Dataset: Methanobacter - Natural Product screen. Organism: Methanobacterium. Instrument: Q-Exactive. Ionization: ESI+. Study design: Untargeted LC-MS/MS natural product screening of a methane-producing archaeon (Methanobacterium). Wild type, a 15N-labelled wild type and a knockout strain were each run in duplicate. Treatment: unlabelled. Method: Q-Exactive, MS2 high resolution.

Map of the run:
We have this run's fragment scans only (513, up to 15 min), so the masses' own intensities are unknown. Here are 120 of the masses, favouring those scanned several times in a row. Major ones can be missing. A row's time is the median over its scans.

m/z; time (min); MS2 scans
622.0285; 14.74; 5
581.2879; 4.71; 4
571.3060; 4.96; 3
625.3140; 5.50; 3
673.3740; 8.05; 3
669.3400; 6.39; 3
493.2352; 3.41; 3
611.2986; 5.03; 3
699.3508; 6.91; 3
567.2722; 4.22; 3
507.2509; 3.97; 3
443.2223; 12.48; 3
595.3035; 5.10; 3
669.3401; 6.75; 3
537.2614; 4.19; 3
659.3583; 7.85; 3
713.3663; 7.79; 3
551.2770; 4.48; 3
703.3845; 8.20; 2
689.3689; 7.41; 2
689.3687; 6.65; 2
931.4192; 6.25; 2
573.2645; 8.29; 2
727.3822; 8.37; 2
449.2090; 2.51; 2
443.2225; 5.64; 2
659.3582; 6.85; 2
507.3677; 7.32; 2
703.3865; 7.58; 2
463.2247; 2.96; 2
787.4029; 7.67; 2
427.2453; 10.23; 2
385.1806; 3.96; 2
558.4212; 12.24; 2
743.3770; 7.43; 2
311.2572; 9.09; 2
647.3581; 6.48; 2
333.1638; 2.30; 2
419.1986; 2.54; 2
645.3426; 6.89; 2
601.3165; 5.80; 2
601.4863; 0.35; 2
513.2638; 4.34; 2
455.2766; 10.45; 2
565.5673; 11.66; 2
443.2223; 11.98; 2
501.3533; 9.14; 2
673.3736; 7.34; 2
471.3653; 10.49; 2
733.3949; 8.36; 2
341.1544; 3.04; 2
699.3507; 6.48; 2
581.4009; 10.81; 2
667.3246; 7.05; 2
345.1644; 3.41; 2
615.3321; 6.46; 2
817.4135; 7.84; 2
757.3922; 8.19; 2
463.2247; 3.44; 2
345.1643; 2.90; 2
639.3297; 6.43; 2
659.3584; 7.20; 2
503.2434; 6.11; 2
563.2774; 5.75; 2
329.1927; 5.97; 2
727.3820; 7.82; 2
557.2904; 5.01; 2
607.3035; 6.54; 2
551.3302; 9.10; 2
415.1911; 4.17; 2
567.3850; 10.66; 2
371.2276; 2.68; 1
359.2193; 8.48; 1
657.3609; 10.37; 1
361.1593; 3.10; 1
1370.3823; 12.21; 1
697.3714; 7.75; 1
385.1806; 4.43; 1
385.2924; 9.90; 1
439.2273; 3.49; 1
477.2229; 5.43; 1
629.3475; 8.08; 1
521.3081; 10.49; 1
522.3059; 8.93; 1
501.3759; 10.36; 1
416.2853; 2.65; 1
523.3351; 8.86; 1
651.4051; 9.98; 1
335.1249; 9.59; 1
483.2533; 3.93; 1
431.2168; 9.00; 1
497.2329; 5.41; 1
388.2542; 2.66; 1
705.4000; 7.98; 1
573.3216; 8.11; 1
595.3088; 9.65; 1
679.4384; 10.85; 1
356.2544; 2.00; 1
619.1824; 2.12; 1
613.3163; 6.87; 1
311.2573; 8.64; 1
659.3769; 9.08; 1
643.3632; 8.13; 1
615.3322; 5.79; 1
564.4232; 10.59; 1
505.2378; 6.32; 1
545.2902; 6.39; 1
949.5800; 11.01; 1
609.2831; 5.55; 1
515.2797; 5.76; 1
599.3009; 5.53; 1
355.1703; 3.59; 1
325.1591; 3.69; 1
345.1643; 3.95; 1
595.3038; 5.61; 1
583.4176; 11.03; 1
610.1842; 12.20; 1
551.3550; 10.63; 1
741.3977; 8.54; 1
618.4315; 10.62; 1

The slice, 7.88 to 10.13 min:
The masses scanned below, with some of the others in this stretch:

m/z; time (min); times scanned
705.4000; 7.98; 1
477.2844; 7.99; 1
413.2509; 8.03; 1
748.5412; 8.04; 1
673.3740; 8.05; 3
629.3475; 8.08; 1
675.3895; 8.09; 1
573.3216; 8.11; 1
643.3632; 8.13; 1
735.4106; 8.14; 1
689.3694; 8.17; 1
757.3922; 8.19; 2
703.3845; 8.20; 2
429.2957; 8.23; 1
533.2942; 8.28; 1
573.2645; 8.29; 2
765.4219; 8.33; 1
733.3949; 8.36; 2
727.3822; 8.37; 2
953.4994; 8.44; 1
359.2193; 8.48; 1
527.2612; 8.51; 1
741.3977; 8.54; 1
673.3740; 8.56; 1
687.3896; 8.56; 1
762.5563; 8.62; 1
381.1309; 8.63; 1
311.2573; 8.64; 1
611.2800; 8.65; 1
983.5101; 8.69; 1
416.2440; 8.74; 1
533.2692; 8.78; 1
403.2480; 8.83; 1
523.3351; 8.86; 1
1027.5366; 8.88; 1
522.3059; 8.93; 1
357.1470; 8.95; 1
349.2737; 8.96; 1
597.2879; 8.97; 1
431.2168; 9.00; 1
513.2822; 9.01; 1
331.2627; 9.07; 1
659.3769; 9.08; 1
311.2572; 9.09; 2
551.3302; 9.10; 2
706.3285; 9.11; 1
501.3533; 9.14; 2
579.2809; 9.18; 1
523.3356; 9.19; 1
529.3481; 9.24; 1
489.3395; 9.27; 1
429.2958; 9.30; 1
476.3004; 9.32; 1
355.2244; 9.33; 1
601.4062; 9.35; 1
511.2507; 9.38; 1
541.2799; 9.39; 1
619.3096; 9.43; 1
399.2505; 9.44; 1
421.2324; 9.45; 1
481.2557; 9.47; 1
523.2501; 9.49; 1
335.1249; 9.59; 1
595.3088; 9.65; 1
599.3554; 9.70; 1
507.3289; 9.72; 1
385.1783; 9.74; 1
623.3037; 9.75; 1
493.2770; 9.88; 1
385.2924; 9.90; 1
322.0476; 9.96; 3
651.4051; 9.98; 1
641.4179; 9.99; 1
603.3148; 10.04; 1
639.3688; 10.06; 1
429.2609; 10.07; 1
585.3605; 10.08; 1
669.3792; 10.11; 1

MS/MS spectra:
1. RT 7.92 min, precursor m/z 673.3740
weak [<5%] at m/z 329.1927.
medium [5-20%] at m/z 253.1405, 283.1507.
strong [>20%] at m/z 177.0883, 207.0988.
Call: Ranked ion formulas (unconfirmed): C32H58NaO13+ 0.23.

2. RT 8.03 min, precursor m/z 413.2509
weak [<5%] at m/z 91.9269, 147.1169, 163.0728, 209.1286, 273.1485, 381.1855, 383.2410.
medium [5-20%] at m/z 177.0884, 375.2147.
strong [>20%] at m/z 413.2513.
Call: Losses from the precursor: CH2O to 383.2410. Small ions: 147.1169 C11H15+.

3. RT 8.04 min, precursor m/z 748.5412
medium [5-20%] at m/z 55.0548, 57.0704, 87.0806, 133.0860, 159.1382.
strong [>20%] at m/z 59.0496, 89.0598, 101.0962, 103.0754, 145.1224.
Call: Likely formula C36H74O14 ([M+NH4]+, ion C36H78NO14+). Estimated probability 0.94. Likely class: Organooxygen compounds.
Peaks:
159.1382 C9H19O2+
145.1224 C8H17O2+
133.0860 C6H13O3+
103.0754 C5H11O2+
101.0962 C6H13O+
89.0598 C4H9O2+
87.0806 C5H11O+
59.0496 C3H7O+
57.0704 C4H9+
55.0548 C4H7+

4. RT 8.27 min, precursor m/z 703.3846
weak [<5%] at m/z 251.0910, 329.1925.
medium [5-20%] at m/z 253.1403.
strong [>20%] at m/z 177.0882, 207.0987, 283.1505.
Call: Ranked ion formulas (unconfirmed): C33H60NaO14+ 0.23.

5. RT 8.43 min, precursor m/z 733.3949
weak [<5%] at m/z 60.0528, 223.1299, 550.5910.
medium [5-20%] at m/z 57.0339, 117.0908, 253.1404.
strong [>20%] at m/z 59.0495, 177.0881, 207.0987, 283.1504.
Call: Small ions: 59.0495 C3H7O+, 57.0339 C3H5O+.

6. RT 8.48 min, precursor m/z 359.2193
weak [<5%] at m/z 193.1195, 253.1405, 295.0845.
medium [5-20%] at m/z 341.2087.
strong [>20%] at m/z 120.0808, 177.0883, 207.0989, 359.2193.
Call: Small ions: 120.0808 C8H10N+. Often a marker: 120.0808 (phenylalanine immonium); isomers are possible.

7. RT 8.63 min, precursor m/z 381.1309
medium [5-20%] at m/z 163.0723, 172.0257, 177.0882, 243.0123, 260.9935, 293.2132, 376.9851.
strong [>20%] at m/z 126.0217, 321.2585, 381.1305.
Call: No confident match or formula.

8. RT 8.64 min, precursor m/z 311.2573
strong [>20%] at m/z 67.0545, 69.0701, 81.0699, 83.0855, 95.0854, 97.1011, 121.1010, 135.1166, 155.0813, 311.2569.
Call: MG 16:1, C19H36O4, [M+H-H2O]+ (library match). Compound class: monoacylglycerol.
Peaks:
311.2569 C19H35O3+ (precursor)
135.1166 C10H15+
121.1010 C9H13+
97.1011 C7H13+
95.0854 C7H11+
83.0855 C6H11+
81.0699 C6H9+
69.0701 C5H9+
67.0545 C5H7+

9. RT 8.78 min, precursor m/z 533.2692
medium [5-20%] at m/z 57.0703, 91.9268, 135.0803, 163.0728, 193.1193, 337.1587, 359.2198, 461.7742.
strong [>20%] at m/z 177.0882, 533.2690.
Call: Small ions: 57.0703 C4H9+.

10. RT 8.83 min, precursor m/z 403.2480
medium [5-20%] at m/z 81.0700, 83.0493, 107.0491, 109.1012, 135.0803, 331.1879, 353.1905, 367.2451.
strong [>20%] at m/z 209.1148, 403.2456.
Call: Likely formula C24H34O5 ([M+H]+, ion C24H35O5+).

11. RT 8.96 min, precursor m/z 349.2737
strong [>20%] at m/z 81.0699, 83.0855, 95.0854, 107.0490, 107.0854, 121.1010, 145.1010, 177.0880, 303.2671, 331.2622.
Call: The ion is C22H37O3+. Estimated probability 0.99.
Peaks:
331.2622 C22H35O2+ (loss of H2O)
303.2671 C21H35O+ (loss of CH2O2)
145.1010 C11H13+
121.1010 C9H13+
107.0854 C8H11+
107.0490 C7H7O+
95.0854 C7H11+
83.0855 C6H11+
81.0699 C6H9+

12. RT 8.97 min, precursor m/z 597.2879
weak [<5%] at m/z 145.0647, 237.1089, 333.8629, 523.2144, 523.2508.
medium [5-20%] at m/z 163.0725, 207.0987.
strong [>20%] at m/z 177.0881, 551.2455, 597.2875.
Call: Tentative composition C28H46NaO12+. Estimated probability 0.59.
Peaks:
597.2875 C28H46NaO12+ (precursor)
551.2455 C26H40NaO11+ (loss of C2H6O)
523.2144 C24H36NaO11+ (loss of C4H10O)
237.1089 C11H18NaO4+
163.0725 C8H12NaO2+
145.0647 C10H9O+

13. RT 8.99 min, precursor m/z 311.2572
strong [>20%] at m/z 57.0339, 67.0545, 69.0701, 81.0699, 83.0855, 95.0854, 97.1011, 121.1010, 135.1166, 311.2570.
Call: The ion is C19H35O3+. Estimated probability 1.00. Likely class: Glycerolipids.
Peaks:
311.2570 C19H35O3+ (precursor)
135.1166 C10H15+
121.1010 C9H13+
97.1011 C7H13+
95.0854 C7H11+
83.0855 C6H11+
81.0699 C6H9+
69.0701 C5H9+
67.0545 C5H7+
57.0339 C3H5O+

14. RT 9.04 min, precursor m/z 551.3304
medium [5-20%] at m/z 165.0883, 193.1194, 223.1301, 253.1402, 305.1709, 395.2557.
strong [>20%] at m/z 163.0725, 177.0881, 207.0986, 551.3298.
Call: Ranked ion formulas (unconfirmed): C27H48N2NaO8+ 0.17.

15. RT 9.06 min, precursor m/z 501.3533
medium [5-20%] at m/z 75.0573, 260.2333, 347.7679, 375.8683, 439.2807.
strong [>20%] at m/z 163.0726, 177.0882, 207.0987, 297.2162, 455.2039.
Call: Tentative composition C26H49N2O7+. A better scan would help confirm this.

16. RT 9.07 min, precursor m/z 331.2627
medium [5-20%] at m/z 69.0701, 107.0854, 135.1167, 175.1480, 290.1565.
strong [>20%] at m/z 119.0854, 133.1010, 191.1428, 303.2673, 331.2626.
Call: The ion is C22H35O2+. Estimated probability 1.00.
Peaks:
331.2626 C22H35O2+ (precursor)
303.2673 C21H35O+ (loss of CO)
191.1428 C13H19O+
175.1480 C13H19+
135.1167 C10H15+
133.1010 C10H13+
119.0854 C9H11+
107.0854 C8H11+
69.0701 C5H9+

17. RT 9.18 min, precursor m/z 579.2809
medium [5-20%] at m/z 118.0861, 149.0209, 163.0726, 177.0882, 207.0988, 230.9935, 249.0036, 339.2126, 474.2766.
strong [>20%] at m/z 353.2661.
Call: A weak lead: SQMG 16:0, C25H48O11S, [M+Na]+. Estimated probability 0.55.
Peaks:
339.2126 C17H32NaO5+
163.0726 C8H12NaO2+

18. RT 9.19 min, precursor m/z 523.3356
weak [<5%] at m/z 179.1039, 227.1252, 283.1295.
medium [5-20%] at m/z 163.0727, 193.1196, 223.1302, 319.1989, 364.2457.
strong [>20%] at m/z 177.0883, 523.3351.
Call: Tentative composition C26H48N2NaO7+. Another ion of the same compound would help confirm this. Estimated probability 0.72.
Peaks:
523.3351 C26H48N2NaO7+ (precursor)
319.1989 C16H28N2NaO3+
227.1252 C10H20NaO4+
193.1196 C10H18NaO2+
179.1039 C9H16NaO2+
163.0727 C8H12NaO2+

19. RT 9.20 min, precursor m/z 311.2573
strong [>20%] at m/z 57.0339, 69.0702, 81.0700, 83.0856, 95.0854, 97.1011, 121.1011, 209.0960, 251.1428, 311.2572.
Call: The ion is C19H35O3+. Estimated probability 1.00. Likely class: Glycerolipids.
Peaks:
311.2572 C19H35O3+ (precursor)
121.1011 C9H13+
97.1011 C7H13+
95.0854 C7H11+
83.0856 C6H11+
81.0700 C6H9+
69.0702 C5H9+
57.0339 C3H5O+

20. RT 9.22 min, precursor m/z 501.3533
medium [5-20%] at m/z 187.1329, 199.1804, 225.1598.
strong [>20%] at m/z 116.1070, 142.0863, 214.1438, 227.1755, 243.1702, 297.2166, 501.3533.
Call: Tentative composition C26H49N2O7+. Estimated probability 0.77.
Peaks:
501.3533 C26H49N2O7+ (precursor)
297.2166 C16H29N2O3+
243.1702 C12H23N2O3+
227.1755 C12H23N2O2+
225.1598 C12H21N2O2+
214.1438 C11H20NO3+
199.1804 C11H23N2O+
187.1329 C10H19O3+
142.0863 C7H12NO2+
116.1070 C6H14NO+

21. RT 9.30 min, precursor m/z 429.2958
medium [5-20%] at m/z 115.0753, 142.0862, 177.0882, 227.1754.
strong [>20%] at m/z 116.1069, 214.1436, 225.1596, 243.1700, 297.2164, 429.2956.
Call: The ion is C22H41N2O6+. Estimated probability 0.95.
Peaks:
429.2956 C22H41N2O6+ (precursor)
297.2164 C16H29N2O3+
243.1700 C12H23N2O3+
227.1754 C12H23N2O2+
225.1596 C12H21N2O2+
214.1436 C11H20NO3+
142.0862 C7H12NO2+
116.1069 C6H14NO+
115.0753 C6H11O2+

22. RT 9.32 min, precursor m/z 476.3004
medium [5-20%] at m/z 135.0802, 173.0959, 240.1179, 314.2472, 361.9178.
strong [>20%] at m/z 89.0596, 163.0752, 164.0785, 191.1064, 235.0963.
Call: Tentative composition C27H42NO6+. Estimated probability 0.82.
Peaks:
314.2472 C21H32NO+
235.0963 C13H15O4+
191.1064 C12H15O2+
173.0959 C12H13O+
163.0752 C10H11O2+
135.0802 C9H11O+

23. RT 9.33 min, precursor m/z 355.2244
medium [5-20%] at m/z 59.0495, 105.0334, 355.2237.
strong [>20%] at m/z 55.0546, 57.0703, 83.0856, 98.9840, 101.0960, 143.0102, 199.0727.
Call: Likely formula C16H35O6P ([M+H]+, ion C16H36O6P+). Estimated probability 0.86.
Candidates for C16H35O6P [M+H]+, with the chance of each:
CCCCOCCOP(=O)(OCCCC)OCCOCCCC (in silico), p=0.21
something else, p=0.79
Peaks:
355.2237 C16H36O6P+ (precursor)
199.0727 C6H16O5P+
143.0102 C2H8O5P+
105.0334 C7H5O+
101.0960 C6H13O+
98.9840 H4O4P+
83.0856 C6H11+
59.0495 C3H7O+
57.0703 C4H9+
55.0546 C4H7+

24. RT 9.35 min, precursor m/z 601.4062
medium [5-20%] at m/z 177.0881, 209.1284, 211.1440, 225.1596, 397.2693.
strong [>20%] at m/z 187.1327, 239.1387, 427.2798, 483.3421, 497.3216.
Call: Ranked ion formulas (unconfirmed): C31H57N2O9+ 0.19.

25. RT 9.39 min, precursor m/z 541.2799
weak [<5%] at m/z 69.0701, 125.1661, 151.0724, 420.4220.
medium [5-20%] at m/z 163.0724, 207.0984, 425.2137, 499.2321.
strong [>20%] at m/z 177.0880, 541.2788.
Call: Losses from the precursor: C3H6 to 499.2321. Small ions: 69.0701 C5H9+.

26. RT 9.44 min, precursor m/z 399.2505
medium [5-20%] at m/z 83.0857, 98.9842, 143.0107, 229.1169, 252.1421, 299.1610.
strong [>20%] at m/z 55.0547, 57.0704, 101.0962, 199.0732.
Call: Best structure, with high confidence: Tri(butoxyethyl)phosphate, CCCCOCCOP(=O)(OCCOCCCC)OCCOCCCC (C18H39O7P, [M+H]+). Estimated probability 0.92. Likely class: Organic phosphoric acids and derivatives.
Candidates for C18H39O7P [M+H]+, with the chance of each:
Tri(butoxyethyl)phosphate, CCCCOCCOP(=O)(OCCOCCCC)OCCOCCCC, p=0.92
something else, p=0.08
Peaks:
299.1610 C12H28O6P+ (piece *OP(=O)(OCCOCCCC)OCCOCCCC)
199.0732 C6H16O5P+
143.0107 C2H8O5P+
101.0962 C6H13O+ (piece *CCOCCCC)
98.9842 H4O4P+
83.0857 C6H11+
57.0704 C4H9+ (piece *CCCC)
55.0547 C4H7+

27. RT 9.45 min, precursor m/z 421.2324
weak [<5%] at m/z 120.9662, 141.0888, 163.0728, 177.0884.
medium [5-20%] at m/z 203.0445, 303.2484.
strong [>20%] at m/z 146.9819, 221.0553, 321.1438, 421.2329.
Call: Appears at about the same time as scan 26, and together they fit one molecule, C18H39O7P, as [M+H]+ there and [M+Na]+ here. The ion is then C18H39NaO7P+.
Candidates for C18H39O7P [M+Na]+, with the chance of each:
Tri(butoxyethyl)phosphate, CCCCOCCOP(=O)(OCCOCCCC)OCCOCCCC, p=0.17
something else, p=0.83
Peaks:
421.2329 C18H39NaO7P+ (precursor)
321.1438 C12H27NaO6P+
221.0553 C6H15NaO5P+
203.0445 C6H13NaO4P+
146.9819 C2H5NaO4P+

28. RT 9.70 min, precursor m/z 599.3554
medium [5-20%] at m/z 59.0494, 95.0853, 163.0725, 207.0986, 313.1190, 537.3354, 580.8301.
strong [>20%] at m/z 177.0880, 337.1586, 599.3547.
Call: Small ions: 95.0853 C7H11+, 59.0494 C3H7O+.

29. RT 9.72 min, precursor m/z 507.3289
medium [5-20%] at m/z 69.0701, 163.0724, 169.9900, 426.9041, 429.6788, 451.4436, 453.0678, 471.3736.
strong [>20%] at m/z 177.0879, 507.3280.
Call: Small ions: 69.0701 C5H9+.

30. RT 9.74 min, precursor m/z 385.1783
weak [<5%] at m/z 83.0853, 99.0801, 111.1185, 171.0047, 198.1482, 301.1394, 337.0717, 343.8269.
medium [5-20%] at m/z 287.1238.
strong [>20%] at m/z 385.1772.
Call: Small ions: 83.0853 C6H11+.

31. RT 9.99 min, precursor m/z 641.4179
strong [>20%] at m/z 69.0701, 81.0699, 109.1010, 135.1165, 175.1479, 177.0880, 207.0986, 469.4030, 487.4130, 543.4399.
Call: A weak lead: PA 32:4, C35H61O8P, [M+H]+. Estimated probability 0.58.
Peaks:
543.4399 C35H59O4+ (loss of H3PO4)
487.4130 C32H55O3+
469.4030 C32H53O2+
175.1479 C13H19+
135.1165 C10H15+
109.1010 C8H13+
81.0699 C6H9+
69.0701 C5H9+

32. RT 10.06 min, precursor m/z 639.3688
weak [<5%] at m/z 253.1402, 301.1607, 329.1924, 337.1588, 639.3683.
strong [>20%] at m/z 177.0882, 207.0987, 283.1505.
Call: Ranked ion formulas (unconfirmed): C32H56NaO11+ 0.24.

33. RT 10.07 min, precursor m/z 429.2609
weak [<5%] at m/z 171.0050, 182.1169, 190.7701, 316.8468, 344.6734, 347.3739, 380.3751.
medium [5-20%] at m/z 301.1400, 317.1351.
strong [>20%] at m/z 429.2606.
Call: Tentative composition C24H38NaO5+.

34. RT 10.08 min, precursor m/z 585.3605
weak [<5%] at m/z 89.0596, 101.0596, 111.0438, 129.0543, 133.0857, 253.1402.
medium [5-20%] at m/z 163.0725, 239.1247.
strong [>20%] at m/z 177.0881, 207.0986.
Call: No annotation.

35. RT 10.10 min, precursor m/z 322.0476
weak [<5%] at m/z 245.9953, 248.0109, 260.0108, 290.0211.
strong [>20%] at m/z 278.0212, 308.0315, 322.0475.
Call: Ranked ion formulas (unconfirmed): C14H13NO6P+ 0.09.

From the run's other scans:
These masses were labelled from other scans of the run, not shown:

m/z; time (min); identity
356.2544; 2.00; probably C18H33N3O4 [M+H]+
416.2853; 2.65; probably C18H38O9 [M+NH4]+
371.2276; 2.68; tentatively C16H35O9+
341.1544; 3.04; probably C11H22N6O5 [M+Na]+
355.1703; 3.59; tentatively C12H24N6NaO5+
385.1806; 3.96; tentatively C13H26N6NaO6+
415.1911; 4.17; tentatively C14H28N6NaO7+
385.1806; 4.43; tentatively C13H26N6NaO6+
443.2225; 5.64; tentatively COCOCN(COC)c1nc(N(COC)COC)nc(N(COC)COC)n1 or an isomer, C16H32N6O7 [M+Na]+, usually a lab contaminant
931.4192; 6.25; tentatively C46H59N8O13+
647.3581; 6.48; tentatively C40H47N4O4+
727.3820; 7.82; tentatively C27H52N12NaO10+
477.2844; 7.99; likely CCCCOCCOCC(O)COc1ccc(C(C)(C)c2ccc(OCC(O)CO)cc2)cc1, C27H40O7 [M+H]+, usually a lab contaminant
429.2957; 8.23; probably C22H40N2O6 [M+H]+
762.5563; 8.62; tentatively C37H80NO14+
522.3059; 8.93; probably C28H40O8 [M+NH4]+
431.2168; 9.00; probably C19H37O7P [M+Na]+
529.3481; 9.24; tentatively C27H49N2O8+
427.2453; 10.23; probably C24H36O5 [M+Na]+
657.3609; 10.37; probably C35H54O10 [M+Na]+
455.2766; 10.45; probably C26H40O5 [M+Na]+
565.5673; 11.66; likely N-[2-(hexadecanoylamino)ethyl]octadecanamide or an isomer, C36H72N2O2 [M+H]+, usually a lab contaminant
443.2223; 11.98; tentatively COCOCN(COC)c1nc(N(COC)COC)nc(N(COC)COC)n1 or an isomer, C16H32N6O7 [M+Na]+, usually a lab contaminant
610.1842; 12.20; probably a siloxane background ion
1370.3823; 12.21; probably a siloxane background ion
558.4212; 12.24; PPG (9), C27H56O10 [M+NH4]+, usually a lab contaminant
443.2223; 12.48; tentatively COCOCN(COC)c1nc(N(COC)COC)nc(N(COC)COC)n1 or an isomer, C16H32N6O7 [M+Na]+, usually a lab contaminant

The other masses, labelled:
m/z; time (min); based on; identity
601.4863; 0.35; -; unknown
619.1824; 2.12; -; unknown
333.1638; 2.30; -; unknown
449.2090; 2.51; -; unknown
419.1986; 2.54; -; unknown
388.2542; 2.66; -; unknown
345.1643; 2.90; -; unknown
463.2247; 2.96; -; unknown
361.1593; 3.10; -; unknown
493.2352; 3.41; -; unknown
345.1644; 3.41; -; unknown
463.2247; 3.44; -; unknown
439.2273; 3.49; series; probably an ethoxylated polymer, one of a series 44.026 Da apart in neutral mass
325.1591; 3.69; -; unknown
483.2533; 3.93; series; probably an ethoxylated polymer, one of a series 44.026 Da apart in neutral mass
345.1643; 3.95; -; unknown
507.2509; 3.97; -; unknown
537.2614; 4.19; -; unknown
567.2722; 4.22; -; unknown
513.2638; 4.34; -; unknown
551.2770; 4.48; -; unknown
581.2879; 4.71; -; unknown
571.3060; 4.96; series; probably an ethoxylated polymer, one of a series 44.026 Da apart in neutral mass
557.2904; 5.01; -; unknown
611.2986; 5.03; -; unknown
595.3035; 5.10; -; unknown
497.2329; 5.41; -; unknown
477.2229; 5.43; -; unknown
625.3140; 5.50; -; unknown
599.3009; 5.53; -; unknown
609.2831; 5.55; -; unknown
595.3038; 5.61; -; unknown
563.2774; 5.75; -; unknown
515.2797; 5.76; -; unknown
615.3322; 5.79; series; probably an ethoxylated polymer, one of a series 44.026 Da apart in neutral mass
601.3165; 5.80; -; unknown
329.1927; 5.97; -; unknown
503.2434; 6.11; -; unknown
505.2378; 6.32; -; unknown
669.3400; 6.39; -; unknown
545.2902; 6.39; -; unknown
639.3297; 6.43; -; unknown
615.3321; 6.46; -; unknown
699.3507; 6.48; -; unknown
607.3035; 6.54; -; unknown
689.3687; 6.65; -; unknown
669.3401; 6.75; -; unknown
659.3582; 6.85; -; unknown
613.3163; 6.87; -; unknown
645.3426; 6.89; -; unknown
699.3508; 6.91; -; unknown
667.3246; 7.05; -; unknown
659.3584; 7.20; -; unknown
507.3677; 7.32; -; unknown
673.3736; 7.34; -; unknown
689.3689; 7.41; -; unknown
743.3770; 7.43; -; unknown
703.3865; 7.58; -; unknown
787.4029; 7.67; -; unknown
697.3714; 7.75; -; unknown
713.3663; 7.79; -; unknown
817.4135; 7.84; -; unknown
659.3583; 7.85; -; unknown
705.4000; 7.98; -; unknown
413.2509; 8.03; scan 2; unknown
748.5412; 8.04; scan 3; probably C36H74O14 [M+NH4]+
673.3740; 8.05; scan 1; unknown
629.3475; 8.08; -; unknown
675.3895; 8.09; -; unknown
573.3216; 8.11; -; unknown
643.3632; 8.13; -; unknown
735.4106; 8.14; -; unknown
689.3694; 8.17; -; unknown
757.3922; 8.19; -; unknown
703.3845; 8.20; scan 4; unknown
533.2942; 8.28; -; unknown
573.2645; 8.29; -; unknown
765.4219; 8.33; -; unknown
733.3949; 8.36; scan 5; unknown
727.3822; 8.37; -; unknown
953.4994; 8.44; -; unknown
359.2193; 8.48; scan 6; unknown
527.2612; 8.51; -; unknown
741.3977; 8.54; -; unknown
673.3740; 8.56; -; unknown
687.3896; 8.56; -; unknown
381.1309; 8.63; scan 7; unknown
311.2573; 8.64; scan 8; putatively MG 16:1, C19H36O4 [M+H-H2O]+
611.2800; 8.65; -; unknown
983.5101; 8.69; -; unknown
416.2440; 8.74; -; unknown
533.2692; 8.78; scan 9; unknown
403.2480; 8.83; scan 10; probably C24H34O5 [M+H]+
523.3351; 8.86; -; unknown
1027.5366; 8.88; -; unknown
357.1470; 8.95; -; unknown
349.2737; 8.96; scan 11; C22H37O3+
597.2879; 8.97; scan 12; tentatively C28H46NaO12+
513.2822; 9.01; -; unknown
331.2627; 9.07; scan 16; C22H35O2+
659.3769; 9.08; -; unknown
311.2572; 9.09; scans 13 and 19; C19H35O3+
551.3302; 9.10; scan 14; unknown
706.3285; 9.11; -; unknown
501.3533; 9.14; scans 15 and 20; tentatively C26H49N2O7+
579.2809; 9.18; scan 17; tentatively SQMG 16:0, C25H48O11S [M+Na]+
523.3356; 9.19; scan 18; tentatively C26H48N2NaO7+
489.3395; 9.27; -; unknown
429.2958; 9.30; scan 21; C22H41N2O6+
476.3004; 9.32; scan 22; tentatively C27H42NO6+
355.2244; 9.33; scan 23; probably C16H35O6P [M+H]+
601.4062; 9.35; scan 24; unknown
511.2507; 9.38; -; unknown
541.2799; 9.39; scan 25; unknown
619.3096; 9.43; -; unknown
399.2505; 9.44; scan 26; Tri(butoxyethyl)phosphate, C18H39O7P [M+H]+, usually a lab contaminant
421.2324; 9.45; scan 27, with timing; probably [M+Na]+ of the molecule that gives 399.2505 (Tri(butoxyethyl)phosphate), usually a lab contaminant
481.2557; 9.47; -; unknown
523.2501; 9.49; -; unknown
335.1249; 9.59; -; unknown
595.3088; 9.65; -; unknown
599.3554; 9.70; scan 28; unknown
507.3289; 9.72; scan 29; unknown
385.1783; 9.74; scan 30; unknown
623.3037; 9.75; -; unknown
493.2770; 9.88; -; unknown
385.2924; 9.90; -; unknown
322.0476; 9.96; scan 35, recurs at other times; unknown (perhaps background, or a peak's tail)
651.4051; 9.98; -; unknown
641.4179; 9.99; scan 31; tentatively PA 32:4, C35H61O8P [M+H]+
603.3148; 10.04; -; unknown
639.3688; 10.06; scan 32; unknown
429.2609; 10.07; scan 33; tentatively C24H38NaO5+
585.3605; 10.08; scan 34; unknown
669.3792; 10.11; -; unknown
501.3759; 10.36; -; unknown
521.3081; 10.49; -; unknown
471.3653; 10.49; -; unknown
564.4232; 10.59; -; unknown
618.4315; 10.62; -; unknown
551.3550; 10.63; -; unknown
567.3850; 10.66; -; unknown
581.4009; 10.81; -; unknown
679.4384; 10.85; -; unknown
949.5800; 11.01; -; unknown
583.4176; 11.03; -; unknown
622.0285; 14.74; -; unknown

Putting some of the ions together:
- At 9.44 min, 2 masses probably come from one molecule, Tri(butoxyethyl)phosphate (C18H39O7P), usually a lab contaminant: 399.2505 [M+H]+ and 421.2324 [M+Na]+.